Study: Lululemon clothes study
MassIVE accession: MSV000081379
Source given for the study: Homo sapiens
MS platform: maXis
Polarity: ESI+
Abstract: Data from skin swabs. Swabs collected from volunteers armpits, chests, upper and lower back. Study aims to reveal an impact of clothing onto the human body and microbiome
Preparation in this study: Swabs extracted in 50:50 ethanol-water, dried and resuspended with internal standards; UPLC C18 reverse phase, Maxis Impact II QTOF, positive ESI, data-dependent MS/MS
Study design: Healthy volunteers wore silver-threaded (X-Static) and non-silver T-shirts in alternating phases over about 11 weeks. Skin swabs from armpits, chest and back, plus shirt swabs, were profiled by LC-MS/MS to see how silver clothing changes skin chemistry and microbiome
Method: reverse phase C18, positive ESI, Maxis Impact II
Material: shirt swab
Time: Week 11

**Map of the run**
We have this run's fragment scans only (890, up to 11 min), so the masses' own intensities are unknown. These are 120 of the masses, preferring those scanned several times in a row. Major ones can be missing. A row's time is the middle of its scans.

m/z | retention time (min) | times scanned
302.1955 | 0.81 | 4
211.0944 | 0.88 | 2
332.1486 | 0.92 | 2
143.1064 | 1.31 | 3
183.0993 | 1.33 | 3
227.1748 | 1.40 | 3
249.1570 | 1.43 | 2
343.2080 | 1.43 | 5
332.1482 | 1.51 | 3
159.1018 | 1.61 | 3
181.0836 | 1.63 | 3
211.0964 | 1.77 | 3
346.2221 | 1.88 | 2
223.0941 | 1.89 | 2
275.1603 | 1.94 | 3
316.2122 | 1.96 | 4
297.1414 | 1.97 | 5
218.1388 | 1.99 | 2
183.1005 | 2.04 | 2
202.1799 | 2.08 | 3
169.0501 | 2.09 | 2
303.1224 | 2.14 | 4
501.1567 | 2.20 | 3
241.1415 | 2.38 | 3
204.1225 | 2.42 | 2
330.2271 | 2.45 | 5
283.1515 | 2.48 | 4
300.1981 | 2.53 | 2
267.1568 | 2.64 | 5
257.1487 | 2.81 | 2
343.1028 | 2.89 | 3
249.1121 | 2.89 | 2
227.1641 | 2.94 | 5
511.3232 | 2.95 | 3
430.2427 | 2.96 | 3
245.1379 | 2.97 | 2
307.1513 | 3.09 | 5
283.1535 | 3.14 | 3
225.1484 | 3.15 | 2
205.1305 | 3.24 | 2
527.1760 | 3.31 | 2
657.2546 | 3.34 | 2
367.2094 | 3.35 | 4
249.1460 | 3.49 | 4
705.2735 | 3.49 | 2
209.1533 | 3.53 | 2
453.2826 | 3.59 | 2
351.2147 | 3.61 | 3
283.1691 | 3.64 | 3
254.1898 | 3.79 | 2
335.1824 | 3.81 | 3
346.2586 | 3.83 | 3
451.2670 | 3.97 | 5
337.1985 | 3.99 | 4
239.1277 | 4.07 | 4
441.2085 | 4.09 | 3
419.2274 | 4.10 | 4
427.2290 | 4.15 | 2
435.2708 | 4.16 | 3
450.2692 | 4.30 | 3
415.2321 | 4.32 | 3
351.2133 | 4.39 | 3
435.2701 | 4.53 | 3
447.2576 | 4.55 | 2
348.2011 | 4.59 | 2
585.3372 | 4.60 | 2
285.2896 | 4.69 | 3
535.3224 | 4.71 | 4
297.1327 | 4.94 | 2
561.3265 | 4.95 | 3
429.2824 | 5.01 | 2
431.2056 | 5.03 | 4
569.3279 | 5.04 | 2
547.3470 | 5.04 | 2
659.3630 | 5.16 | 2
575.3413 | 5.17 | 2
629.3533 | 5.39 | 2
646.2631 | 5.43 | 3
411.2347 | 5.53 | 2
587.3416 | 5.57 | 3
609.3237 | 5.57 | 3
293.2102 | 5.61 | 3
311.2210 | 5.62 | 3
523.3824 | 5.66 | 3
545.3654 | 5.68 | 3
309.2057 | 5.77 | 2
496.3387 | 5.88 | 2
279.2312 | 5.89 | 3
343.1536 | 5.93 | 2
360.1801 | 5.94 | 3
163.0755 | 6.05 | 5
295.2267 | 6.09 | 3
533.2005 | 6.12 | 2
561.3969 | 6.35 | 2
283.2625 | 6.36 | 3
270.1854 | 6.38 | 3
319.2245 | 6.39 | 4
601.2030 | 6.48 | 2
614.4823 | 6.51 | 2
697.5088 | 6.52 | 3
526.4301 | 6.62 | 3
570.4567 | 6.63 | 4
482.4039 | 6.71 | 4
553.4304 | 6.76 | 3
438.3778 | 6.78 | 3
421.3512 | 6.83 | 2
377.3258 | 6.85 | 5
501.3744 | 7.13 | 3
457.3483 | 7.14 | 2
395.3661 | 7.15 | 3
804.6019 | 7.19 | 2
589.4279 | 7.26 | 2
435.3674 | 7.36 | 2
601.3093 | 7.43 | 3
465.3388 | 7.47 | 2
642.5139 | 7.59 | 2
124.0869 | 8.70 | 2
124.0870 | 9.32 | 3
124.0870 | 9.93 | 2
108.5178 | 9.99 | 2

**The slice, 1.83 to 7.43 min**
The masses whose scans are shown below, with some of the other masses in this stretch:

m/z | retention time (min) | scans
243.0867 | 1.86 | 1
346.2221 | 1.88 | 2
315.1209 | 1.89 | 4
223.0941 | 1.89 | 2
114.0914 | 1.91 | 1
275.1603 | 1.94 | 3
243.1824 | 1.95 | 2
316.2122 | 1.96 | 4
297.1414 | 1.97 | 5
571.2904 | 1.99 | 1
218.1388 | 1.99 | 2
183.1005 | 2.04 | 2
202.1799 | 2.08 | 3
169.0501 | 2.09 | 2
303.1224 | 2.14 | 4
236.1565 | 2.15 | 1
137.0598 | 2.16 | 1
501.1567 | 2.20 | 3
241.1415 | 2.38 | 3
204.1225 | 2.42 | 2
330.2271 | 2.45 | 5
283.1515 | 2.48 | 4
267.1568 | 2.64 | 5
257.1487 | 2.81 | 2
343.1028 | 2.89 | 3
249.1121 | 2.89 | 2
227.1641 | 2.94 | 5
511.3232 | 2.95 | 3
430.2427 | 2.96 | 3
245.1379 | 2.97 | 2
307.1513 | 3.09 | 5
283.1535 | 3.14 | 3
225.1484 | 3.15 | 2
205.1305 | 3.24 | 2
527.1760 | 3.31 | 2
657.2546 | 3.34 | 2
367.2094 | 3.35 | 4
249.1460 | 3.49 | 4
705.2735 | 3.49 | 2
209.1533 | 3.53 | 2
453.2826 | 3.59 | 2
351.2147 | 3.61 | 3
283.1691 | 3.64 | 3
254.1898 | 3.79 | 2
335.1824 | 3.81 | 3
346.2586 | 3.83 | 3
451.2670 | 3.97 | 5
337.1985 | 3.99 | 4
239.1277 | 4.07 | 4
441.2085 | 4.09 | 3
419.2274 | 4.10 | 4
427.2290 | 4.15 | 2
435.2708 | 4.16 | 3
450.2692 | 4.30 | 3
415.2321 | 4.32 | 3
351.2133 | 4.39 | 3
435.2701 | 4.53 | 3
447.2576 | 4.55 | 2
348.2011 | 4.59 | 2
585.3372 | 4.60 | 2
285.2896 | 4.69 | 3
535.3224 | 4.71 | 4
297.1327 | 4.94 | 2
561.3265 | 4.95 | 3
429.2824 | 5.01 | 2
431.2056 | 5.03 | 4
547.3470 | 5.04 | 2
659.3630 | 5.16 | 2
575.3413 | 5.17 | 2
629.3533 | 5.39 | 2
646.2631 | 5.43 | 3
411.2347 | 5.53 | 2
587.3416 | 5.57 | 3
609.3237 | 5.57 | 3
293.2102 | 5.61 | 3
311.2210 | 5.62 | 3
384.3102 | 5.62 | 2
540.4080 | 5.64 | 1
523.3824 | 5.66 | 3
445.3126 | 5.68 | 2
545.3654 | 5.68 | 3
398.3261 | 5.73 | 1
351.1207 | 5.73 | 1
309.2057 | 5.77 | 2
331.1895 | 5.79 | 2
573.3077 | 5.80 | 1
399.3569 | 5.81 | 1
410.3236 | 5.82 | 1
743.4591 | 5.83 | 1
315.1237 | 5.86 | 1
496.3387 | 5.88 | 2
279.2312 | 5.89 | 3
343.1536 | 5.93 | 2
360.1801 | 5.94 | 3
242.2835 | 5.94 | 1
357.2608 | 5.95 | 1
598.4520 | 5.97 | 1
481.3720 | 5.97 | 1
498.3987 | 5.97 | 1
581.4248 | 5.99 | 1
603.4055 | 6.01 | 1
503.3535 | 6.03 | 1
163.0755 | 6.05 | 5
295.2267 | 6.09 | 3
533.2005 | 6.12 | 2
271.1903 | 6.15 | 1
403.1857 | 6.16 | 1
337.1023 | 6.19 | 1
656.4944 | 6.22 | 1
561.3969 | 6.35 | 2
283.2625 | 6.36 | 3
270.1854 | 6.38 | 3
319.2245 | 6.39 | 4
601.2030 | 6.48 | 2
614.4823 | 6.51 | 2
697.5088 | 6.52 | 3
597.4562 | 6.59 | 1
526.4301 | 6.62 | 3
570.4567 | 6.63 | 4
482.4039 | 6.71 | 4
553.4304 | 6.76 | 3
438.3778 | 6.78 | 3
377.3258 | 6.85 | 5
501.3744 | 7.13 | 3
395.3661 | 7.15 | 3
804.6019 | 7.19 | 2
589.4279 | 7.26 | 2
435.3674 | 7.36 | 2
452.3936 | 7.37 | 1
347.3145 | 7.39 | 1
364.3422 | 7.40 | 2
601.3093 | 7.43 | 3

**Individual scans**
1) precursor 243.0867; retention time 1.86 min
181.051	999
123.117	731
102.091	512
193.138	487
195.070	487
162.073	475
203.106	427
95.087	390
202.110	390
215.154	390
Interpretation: Small ions: 95.087 C7H11+.

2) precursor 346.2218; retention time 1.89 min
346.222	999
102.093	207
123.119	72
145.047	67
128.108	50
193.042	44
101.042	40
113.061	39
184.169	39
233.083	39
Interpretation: Mass differences fit C6H10O5 to 184.169. Small ions: 123.119 C9H15+, 102.093 C5H12NO+.

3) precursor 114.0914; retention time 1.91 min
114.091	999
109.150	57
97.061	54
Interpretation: The ion is C6H12NO+. A better scan would help confirm this.

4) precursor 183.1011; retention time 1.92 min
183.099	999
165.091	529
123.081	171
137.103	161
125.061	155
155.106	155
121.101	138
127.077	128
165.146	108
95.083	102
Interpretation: C10H15O3+; most likely C10H14O3 as [M+H]+. No structure assigned. Estimated probability 0.82.
Fragment ions: 165.091 = C10H13O2+ loss of H2O; 155.106 = C9H15O2+ loss of CO; 127.077 = C7H11O2+ loss of C3H4O; 125.061 = C7H9O2+ loss of C3H6O; 123.081 = C8H11O+ loss of C2H4O2; 121.101 = C9H13+ loss of CH2O3

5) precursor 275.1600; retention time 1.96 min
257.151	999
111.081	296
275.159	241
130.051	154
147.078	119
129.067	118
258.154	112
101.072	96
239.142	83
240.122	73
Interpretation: Tentatively N(2)-(3-hydroxy-3-methylhexanoyl)-glutamine, CCCC(C)(O)CC(=O)NC(CCC(N)=O)C(=O)O (C12H22N2O5, [M+H]+). Estimated probability 0.58. Likely class: Carboxylic acids and derivatives.
Candidates for C12H22N2O5 [M+H]+, with the chance of each: N(2)-(3-hydroxy-3-methylhexanoyl)-glutamine, CCCC(C)(O)CC(=O)NC(CCC(N)=O)C(=O)O (0.58); other (0.42)
Fragment ions: 275.159 = C12H23N2O5+ (precursor); 257.151 = C12H21N2O4+ loss of H2O; 240.122 = C12H18NO4+ loss of H2O + NH3; 239.142 = C12H19N2O3+ loss of 2 H2O; 147.078 = C5H11N2O3+; 130.051 = C5H8NO3+; 129.067 = C5H9N2O2+; 111.081 = C7H11O+; 101.072 = C4H9N2O+

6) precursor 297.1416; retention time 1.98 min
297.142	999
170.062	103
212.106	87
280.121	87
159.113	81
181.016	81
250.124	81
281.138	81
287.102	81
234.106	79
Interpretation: Comes out with scan 5, and together they fit one molecule, C12H22N2O5, as [M+H]+ there and [M+Na]+ here. The ion is then C12H22N2NaO5+.

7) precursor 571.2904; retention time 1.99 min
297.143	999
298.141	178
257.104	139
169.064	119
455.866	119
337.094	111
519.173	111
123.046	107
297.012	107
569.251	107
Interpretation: C24H44N4NaO10+; most likely C12H22N2O5 as [2M+Na]+. No structure assigned. Estimated probability 0.85. Likely class: Carboxylic acids and derivatives. Another ion of the same compound would help confirm this.
Fragment ions: 337.094 = C8H18N4NaO9+

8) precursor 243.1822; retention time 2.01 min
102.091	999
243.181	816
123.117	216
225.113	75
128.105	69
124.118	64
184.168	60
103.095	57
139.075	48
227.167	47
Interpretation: Formula candidates: C11H23N4O2+, score 0.13.

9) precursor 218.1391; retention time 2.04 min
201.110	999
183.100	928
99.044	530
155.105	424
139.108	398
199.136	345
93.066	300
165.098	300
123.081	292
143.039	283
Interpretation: The ion is C10H20NO4+.

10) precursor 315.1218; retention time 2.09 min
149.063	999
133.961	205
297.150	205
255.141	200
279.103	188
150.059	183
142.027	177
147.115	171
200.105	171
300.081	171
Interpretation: The ion is C18H19O5+. A better scan would help confirm this. Much of the strong signal is not assigned to this ion.

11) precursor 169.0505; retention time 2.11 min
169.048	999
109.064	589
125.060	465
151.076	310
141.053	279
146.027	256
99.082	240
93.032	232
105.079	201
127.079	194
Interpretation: The ion is C8H9O4+. A better scan would help confirm this.

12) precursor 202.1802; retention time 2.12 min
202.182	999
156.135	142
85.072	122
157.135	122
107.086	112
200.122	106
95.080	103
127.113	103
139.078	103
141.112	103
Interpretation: Tentative composition C11H24NO2+.

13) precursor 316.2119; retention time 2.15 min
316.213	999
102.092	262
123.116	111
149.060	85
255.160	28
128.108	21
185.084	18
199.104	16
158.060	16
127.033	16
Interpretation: C16H30NO5+; most likely C16H29NO5 as [M+H]+. No structure assigned. A better scan would help confirm this. Estimated probability 0.78.
Candidates for C16H29NO5 [M+H]+, with the chance of each: COC(=O)CCC(=O)OCCN1C(C)(C)CC(O)CC1(C)C (0.09); CC1(C)CC(OC(=O)CCCC(=O)O)CC(C)(C)N1CCO (in silico) (0.03); other (0.88)
Fragment ions: 316.213 = C16H30NO5+ (precursor); 255.160 = C14H23O4+ loss of C2H7NO; 158.060 = C10H8NO+; 149.060 = C9H9O2+; 128.108 = C7H14NO+; 123.116 = C9H15+; 102.092 = C5H12NO+

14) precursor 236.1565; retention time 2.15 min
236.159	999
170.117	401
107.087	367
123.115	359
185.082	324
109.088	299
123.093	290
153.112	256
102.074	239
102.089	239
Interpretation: No annotation.

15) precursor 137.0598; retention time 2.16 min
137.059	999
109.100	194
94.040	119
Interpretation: The ion is C8H9O2+. A better scan would help confirm this.

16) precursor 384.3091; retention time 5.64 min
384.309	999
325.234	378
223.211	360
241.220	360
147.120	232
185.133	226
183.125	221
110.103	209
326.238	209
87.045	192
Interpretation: The ion is C22H42NO4+. A better scan would help confirm this. Much of the strong signal is not assigned to this ion.

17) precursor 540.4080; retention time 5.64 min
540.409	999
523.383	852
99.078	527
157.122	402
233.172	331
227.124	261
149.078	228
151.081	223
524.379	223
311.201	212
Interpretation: The ion is C27H58NO9+. A better scan would help confirm this.

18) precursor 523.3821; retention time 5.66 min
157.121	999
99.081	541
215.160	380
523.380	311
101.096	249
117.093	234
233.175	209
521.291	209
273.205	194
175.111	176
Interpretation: Tentative composition C27H55O9+. A better scan would help confirm this. Estimated probability 0.74.
Fragment ions: 523.380 = C27H55O9+ (precursor); 273.205 = C15H29O4+; 233.175 = C12H25O4+; 175.111 = C12H15O+; 157.121 = C9H17O2+; 117.093 = C6H13O2+; 101.096 = C6H13O+; 99.081 = C6H11O+

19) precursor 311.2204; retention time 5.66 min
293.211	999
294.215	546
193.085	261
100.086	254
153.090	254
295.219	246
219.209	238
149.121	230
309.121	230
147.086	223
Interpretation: Tentative composition C18H31O4+. Much of the strong signal is not assigned to this ion.

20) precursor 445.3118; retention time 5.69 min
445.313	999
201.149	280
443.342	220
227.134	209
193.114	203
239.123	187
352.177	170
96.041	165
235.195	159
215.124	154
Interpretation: The ion is C22H46NaO7+. Another ion of the same compound would help confirm this.

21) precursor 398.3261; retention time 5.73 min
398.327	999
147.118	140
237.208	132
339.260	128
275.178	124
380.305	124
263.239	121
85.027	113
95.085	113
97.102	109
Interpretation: Tentative composition C23H44NO4+.

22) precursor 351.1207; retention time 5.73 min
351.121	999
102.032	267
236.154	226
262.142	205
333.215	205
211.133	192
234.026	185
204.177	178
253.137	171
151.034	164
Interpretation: Tentative composition C19H20NaO5+. Another ion of the same compound would help confirm this.

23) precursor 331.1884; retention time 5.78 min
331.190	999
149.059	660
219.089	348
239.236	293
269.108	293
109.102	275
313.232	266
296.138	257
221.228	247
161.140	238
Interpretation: Tentative composition C20H27O4+. A better scan would help confirm this. Much of the strong signal is not assigned to this ion.

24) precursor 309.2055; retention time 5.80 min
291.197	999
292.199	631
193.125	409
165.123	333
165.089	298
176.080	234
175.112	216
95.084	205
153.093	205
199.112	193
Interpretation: Tentative composition C18H29O4+. Much of the strong signal is not assigned to this ion.

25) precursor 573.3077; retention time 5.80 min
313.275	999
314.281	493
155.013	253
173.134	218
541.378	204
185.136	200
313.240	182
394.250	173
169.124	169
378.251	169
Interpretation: No confident match or formula.

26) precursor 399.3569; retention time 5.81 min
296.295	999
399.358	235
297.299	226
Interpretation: Likely pendecamaine, CCCCCCCCCCCCCCCC(=O)NCCC[N+](C)(C)CC(=O)[O-] or a close isomer (C23H46N2O3, [M+H]+). Estimated probability 0.79. Likely class: Carboxylic acids and derivatives.
Fragment ions: 399.358 = C23H47N2O3+ (precursor); 296.295 = C19H38NO+

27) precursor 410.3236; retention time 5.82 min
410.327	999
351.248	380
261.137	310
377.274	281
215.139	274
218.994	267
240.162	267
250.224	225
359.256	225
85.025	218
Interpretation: Tentative composition C24H44NO4+. A better scan would help confirm this. Much of the strong signal is not assigned to this ion.

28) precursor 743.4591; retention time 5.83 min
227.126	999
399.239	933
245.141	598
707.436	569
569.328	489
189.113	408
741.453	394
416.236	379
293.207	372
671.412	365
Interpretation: Mass differences fit 2 H2O to 707.436.

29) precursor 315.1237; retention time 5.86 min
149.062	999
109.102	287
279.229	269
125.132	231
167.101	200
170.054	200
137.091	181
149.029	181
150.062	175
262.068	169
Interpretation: Tentatively Diethylene glycol dibenzoate, O=C(OCCOCCOC(=O)c1ccccc1)c1ccccc1 or a related isomer (C18H18O5, [M+H]+). Much of the strong signal is not assigned to this ion.

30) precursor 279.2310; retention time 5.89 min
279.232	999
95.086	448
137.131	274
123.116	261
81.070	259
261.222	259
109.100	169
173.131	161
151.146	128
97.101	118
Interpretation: The ion is C18H31O2+.

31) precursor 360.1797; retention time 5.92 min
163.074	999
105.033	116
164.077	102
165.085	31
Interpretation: Tentatively Di(propylene glycol) dibenzoate, CC(COCC(C)OC(=O)c1ccccc1)OC(=O)c1ccccc1 (C20H22O5, [M+NH4]+). Estimated probability 0.61. Likely class: Benzene and substituted derivatives.
Candidates for C20H22O5 [M+NH4]+, with the chance of each: Di(propylene glycol) dibenzoate, CC(COCC(C)OC(=O)c1ccccc1)OC(=O)c1ccccc1 (0.61); 2-(2-benzoyloxypropoxy)propyl benzoate, CC(COC(=O)c1ccccc1)OCC(C)OC(=O)c1ccccc1 (0.14); 2-(1-benzoyloxypropan-2-yloxy)propyl benzoate, CC(COC(=O)c1ccccc1)OC(C)COC(=O)c1ccccc1 (0.06); 3-(3-benzoyloxypropoxy)propyl benzoate, O=C(OCCCOCCCOC(=O)c1ccccc1)c1ccccc1 (0.04); other (0.15)
Fragment ions: 163.074 = C10H11O2+; 105.033 = C7H5O+

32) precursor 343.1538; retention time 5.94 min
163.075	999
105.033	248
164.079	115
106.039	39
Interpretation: Comes out with scan 31, and together they fit one molecule, C20H22O5, as [M+NH4]+ there and [M+H]+ here. Tentatively Di(propylene glycol) dibenzoate, CC(COCC(C)OC(=O)c1ccccc1)OC(=O)c1ccccc1 (C20H22O5, [M+H]+). A better scan would help confirm this. Estimated probability 0.59.
Candidates for C20H22O5 [M+H]+, with the chance of each: Di(propylene glycol) dibenzoate, CC(COCC(C)OC(=O)c1ccccc1)OC(=O)c1ccccc1 (0.59); 2-(2-benzoyloxypropoxy)propyl benzoate, CC(COC(=O)c1ccccc1)OCC(C)OC(=O)c1ccccc1 (0.08); 3-(3-benzoyloxypropoxy)propyl benzoate, O=C(OCCCOCCCOC(=O)c1ccccc1)c1ccccc1 (0.04); other (0.29)
Fragment ions: 163.075 = C10H11O2+; 105.033 = C7H5O+

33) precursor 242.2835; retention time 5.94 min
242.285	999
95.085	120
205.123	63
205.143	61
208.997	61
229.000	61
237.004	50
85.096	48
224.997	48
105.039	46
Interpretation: Tentative composition C16H36N+.

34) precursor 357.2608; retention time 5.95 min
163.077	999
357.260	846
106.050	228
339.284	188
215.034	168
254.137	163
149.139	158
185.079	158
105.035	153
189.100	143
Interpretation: Small ions: 149.139 C5H17N4O+, 106.050 C3H8NO3+.

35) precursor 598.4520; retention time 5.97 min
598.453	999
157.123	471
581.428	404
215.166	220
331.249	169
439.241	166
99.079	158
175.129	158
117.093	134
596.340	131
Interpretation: The ion is C30H64NO10+. A better scan would help confirm this.

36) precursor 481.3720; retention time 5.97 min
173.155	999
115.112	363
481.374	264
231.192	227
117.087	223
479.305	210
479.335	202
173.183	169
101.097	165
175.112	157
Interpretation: The ion is C25H53O8+. A better scan would help confirm this. Much of the strong signal is not assigned to this ion.

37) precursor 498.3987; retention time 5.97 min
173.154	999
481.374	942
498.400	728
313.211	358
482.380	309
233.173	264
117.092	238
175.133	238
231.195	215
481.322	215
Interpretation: C25H56NO8+; most likely C25H52O8 as [M+NH4]+. No structure assigned. A better scan would help confirm this. Estimated probability 0.91.
Candidates for C25H52O8 [M+NH4]+, with the chance of each: CCCCOCC(C)OCC(C)OCC(C)OCC(C)OCC(C)OCC(C)OCC(C)O (0.28); CC(C)COC(C)COC(C)COC(C)COC(C)COC(C)COC(C)COC(C)CO (0.11); CCCCCC(O)COC(C)COC(C)COC(C)COC(C)COC(C)COC(C)CO (0.09); CCCCOC(C)COC(C)COC(C)COC(C)COC(C)COC(C)COC(C)CO (0.08); CCC(C)OCC(C)OCC(C)OCC(C)OCC(C)OCC(C)OCC(C)OCC(C)O (0.05); other (0.39)
Fragment ions: 498.400 = C25H56NO8+ (precursor); 481.374 = C25H53O8+ loss of NH3; 233.173 = C12H25O4+; 231.195 = C13H27O3+; 175.133 = C9H19O3+; 173.154 = C10H21O2+; 117.092 = C6H13O2+

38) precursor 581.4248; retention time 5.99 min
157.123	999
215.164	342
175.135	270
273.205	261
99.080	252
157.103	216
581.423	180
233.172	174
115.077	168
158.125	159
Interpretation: Tentative composition C30H61O10+. Estimated probability 0.57.
Candidates, with the chance of each: PPG (10), CC(O)COC(C)COC(C)COC(C)COC(C)COC(C)COC(C)COC(C)COC(C)COC(C)CO as [M+H-H2O]+ (0.18); CCC(C)(C)C(=O)OC(C)COC(C)COC(C)COC(C)COC(C)COC(C)COC(C)COC(C)CO as [M+H]+ (0.07); other (0.75)
Fragment ions: 581.423 = C30H61O10+ (precursor); 273.205 = C15H29O4+; 233.172 = C12H25O4+; 215.164 = C12H23O3+; 157.123 = C9H17O2+; 157.103 = C12H13+; 115.077 = C6H11O2+; 99.080 = C6H11O+

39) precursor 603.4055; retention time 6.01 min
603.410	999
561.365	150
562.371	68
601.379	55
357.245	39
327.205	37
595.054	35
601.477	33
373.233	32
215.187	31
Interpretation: The ion is C30H60NaO10+. Another ion of the same compound would help confirm this.

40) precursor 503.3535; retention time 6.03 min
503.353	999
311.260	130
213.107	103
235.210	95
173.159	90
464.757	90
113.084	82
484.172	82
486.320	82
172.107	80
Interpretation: Elutes with scan 37, and the two masses fit one molecule, C25H52O8, as [M+NH4]+ there and [M+Na]+ here. That would make the ion C25H52NaO8+.

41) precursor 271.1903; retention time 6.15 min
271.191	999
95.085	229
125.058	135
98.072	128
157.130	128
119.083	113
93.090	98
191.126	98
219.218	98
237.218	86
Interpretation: Tentative composition C15H27O4+. A better scan would help confirm this.

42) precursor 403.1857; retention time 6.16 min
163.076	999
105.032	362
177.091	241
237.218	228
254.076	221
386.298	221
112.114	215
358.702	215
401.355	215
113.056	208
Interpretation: Small ions: 112.114 C7H14N+. Formula candidates: C21H27N2O6+, score 0.22.

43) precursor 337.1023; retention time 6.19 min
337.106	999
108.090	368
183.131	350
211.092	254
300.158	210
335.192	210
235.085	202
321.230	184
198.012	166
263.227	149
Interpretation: Tentative composition C18H18NaO5+. Another ion of the same compound would help confirm this.

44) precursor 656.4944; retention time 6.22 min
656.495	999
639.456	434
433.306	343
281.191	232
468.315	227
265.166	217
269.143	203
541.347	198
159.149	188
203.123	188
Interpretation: The ion is C33H70NO11+. A better scan would help confirm this.

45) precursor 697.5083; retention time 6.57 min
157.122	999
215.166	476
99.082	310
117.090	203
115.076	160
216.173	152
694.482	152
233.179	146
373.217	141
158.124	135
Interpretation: The ion is C36H73O12+. Another ion of the same compound would help confirm this. Estimated probability 0.94.
Fragment ions: 215.166 = C12H23O3+; 157.122 = C9H17O2+; 117.090 = C6H13O2+; 115.076 = C6H11O2+; 99.082 = C6H11O+

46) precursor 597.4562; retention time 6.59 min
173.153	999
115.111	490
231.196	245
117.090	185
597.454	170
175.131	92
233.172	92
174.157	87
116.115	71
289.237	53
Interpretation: The ion is C31H65O10+. Estimated probability 0.92. Likely class: Organooxygen compounds.
Fragment ions: 597.454 = C31H65O10+ (precursor); 289.237 = C16H33O4+; 233.172 = C12H25O4+; 231.196 = C13H27O3+; 175.131 = C9H19O3+; 173.153 = C10H21O2+; 117.090 = C6H13O2+; 115.111 = C7H15O+

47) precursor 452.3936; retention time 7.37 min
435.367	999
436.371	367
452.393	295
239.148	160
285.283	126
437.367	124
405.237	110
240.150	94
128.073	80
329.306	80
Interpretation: The ion is C24H54NO6+. Another ion of the same compound would help confirm this. Estimated probability 0.91.
Fragment ions: 452.393 = C24H54NO6+ (precursor); 435.367 = C24H51O6+ loss of NH3; 239.148 = C10H23O6+

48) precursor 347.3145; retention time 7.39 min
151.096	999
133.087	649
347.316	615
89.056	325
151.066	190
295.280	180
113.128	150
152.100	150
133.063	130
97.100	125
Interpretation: Tentatively 2-[2-(2-tetradecoxyethoxy)ethoxy]ethanol, CCCCCCCCCCCCCCOCCOCCOCCO or a related isomer (C20H42O4, [M+H]+).

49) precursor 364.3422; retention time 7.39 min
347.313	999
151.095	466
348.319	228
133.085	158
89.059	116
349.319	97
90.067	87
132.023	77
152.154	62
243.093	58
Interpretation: Elutes with scan 48, and together they fit one molecule, C20H42O4, as [M+H]+ there and [M+NH4]+ here. So this ion is probably C20H46NO4+.
Candidates for C20H42O4 [M+NH4]+, with the chance of each: 2-[2-(2-tetradecoxyethoxy)ethoxy]ethanol, CCCCCCCCCCCCCCOCCOCCOCCO (0.47); other (0.53)
Fragment ions: 347.313 = C20H43O4+ loss of NH3; 151.095 = C6H15O4+

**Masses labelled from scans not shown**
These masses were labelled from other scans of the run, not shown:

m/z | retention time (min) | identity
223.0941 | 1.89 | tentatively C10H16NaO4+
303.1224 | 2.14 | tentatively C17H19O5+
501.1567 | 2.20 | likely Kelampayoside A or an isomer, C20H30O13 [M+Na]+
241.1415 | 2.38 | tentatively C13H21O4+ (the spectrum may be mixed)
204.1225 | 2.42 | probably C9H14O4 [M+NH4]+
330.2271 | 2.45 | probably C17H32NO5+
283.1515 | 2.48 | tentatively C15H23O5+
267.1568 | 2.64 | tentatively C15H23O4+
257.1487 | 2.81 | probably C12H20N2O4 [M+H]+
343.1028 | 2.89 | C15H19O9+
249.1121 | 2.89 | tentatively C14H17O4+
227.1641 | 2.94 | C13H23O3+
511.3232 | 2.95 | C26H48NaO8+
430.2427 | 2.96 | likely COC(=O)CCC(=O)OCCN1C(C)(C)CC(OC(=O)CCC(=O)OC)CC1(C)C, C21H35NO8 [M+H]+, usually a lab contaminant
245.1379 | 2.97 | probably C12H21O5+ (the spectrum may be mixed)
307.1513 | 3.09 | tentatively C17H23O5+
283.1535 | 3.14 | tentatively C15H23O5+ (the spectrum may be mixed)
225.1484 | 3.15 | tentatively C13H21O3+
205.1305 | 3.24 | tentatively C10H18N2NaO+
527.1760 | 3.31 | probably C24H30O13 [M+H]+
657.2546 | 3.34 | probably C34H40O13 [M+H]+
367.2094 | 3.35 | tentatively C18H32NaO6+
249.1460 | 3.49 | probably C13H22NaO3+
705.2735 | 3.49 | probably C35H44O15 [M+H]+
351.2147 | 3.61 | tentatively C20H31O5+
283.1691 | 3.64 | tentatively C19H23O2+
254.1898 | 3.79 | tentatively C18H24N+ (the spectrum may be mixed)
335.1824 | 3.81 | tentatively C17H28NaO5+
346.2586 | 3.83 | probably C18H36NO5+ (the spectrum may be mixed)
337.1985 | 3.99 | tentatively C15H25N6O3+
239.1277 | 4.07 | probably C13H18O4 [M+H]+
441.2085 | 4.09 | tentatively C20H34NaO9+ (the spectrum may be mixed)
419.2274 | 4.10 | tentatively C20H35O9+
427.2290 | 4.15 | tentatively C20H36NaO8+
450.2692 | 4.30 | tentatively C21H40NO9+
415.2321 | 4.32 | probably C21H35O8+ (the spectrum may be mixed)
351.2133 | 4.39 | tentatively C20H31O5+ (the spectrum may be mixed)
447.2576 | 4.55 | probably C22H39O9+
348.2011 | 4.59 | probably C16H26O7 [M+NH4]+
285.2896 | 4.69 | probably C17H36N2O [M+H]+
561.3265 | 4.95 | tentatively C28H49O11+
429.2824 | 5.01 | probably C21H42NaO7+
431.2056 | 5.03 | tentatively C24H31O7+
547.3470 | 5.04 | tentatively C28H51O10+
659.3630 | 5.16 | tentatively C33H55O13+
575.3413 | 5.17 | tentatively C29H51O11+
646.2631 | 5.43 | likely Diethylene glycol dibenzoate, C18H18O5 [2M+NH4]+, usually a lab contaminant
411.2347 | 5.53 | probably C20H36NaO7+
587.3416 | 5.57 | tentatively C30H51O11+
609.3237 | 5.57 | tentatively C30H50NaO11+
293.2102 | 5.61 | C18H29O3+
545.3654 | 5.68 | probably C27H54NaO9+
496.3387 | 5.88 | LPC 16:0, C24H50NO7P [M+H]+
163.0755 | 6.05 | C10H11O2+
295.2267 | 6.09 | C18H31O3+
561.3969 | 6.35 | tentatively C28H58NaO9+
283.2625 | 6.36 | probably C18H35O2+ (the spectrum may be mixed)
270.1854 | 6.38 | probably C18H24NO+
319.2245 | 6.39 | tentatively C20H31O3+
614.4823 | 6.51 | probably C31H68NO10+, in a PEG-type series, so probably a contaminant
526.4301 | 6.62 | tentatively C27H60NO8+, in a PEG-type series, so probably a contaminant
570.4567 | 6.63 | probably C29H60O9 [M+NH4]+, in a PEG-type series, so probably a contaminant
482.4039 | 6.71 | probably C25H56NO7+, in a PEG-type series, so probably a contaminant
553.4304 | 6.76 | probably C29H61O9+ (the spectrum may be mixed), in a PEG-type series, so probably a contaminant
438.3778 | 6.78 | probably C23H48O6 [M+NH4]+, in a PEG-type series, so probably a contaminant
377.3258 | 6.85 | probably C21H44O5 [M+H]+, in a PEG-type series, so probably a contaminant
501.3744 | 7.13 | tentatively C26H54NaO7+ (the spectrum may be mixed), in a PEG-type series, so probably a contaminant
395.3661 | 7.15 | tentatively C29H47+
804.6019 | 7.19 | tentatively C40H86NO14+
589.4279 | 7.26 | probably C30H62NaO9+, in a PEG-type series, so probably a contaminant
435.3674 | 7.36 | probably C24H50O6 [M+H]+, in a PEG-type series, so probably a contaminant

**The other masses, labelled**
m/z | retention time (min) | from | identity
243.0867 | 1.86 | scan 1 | unknown
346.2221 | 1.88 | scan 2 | unknown
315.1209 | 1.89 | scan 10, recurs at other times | probably C18H19O5+ (the spectrum may be mixed) (perhaps background, or a peak's tail)
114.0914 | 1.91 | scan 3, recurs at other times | probably C6H12NO+ (perhaps background, or a peak's tail)
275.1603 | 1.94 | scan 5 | tentatively N(2)-(3-hydroxy-3-methylhexanoyl)-glutamine, C12H22N2O5 [M+H]+
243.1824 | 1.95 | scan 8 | unknown
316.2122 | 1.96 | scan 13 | probably C16H29NO5 [M+H]+
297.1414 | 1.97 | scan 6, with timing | probably [M+Na]+ of the molecule that gives 275.1603 (tentatively N(2)-(3-hydroxy-3-methylhexanoyl)-glutamine)
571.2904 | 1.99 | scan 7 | probably C12H22N2O5 [2M+Na]+
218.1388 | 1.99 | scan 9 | probably C10H20NO4+
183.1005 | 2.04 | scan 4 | probably C10H14O3 [M+H]+
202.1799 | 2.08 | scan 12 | tentatively C11H24NO2+
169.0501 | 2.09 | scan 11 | probably C8H9O4+
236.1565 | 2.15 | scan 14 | unknown
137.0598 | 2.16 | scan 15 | probably C8H9O2+
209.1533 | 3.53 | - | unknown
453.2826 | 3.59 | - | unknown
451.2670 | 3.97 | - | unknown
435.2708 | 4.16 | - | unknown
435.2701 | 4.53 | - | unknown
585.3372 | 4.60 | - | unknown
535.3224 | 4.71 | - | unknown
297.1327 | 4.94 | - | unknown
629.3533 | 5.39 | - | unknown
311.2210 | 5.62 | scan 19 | tentatively C18H31O4+ (the spectrum may be mixed)
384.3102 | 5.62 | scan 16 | probably C22H42NO4+ (the spectrum may be mixed)
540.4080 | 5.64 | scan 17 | probably C27H58NO9+
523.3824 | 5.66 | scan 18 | tentatively C27H55O9+
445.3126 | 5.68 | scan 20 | probably C22H46NaO7+
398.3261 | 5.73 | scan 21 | tentatively C23H44NO4+
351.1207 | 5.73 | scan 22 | tentatively C19H20NaO5+
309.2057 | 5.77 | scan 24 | tentatively C18H29O4+ (the spectrum may be mixed)
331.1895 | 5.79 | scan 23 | tentatively C20H27O4+ (the spectrum may be mixed)
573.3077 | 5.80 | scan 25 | unknown
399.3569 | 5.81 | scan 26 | likely pendecamaine or an isomer, C23H46N2O3 [M+H]+, usually a lab contaminant
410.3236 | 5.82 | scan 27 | tentatively C24H44NO4+ (the spectrum may be mixed)
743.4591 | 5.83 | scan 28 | unknown
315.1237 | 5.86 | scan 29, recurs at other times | tentatively Diethylene glycol dibenzoate or an isomer, C18H18O5 [M+H]+ (the spectrum may be mixed), usually a lab contaminant (perhaps background, or a peak's tail)
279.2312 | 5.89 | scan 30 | probably C18H31O2+
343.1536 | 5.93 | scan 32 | tentatively Di(propylene glycol) dibenzoate, C20H22O5 [M+H]+, usually a lab contaminant
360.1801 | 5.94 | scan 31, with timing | probably [M+NH4]+ of the molecule that gives 343.1536 (tentatively Di(propylene glycol) dibenzoate), usually a lab contaminant
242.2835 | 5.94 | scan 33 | tentatively C16H36N+
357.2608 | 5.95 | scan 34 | unknown
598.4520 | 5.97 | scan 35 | probably C30H64NO10+
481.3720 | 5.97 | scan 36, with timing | probably [M+H]+ of the molecule that gives 498.3987 (C25H52O8)
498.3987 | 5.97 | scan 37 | probably C25H52O8 [M+NH4]+
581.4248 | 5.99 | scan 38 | tentatively C30H61O10+
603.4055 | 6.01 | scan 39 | probably C30H60NaO10+
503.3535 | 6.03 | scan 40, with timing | probably [M+Na]+ of the molecule that gives 498.3987 (C25H52O8)
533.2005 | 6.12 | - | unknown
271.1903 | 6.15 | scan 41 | tentatively C15H27O4+
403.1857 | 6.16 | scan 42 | unknown
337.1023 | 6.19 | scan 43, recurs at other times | tentatively C18H18NaO5+ (perhaps background, or a peak's tail)
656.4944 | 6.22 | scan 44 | probably C33H70NO11+
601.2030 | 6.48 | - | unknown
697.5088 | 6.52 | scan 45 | probably C36H73O12+
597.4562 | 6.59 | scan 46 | C31H65O10+, in a PEG-type series, so probably a contaminant
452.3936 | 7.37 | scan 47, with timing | probably [M+NH4]+ of the molecule that gives 435.3674 (C24H50O6), in a PEG-type series, so probably a contaminant
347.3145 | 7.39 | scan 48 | tentatively 2-[2-(2-tetradecoxyethoxy)ethoxy]ethanol or an isomer, C20H42O4 [M+H]+, usually a lab contaminant
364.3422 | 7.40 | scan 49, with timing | probably [M+NH4]+ of the molecule that gives 347.3145 (tentatively 2-[2-(2-tetradecoxyethoxy)ethoxy]ethanol or an isomer), usually a lab contaminant
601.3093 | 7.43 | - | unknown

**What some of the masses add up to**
- At 1.94 min, 2 masses probably come from one molecule, tentatively N(2)-(3-hydroxy-3-methylhexanoyl)-glutamine (C12H22N2O5): 275.1603 [M+H]+ and 297.1414 [M+Na]+.
- At 5.93 min, 2 masses probably come from one molecule, tentatively Di(propylene glycol) dibenzoate (C20H22O5), usually a lab contaminant: 343.1536 [M+H]+ and 360.1801 [M+NH4]+.
- At 5.97 min, 3 masses probably come from one molecule, C25H52O8: 498.3987 [M+NH4]+, 481.3720 [M+H]+ and 503.3535 [M+Na]+.
- At 7.36 min, 2 masses probably come from one molecule, C24H50O6, in a PEG-type series, so probably a contaminant: 435.3674 [M+H]+ and 452.3936 [M+NH4]+.
- At 7.39 min, 2 masses probably come from one molecule, tentatively 2-[2-(2-tetradecoxyethoxy)ethoxy]ethanol or an isomer (C20H42O4), usually a lab contaminant: 347.3145 [M+H]+ and 364.3422 [M+NH4]+.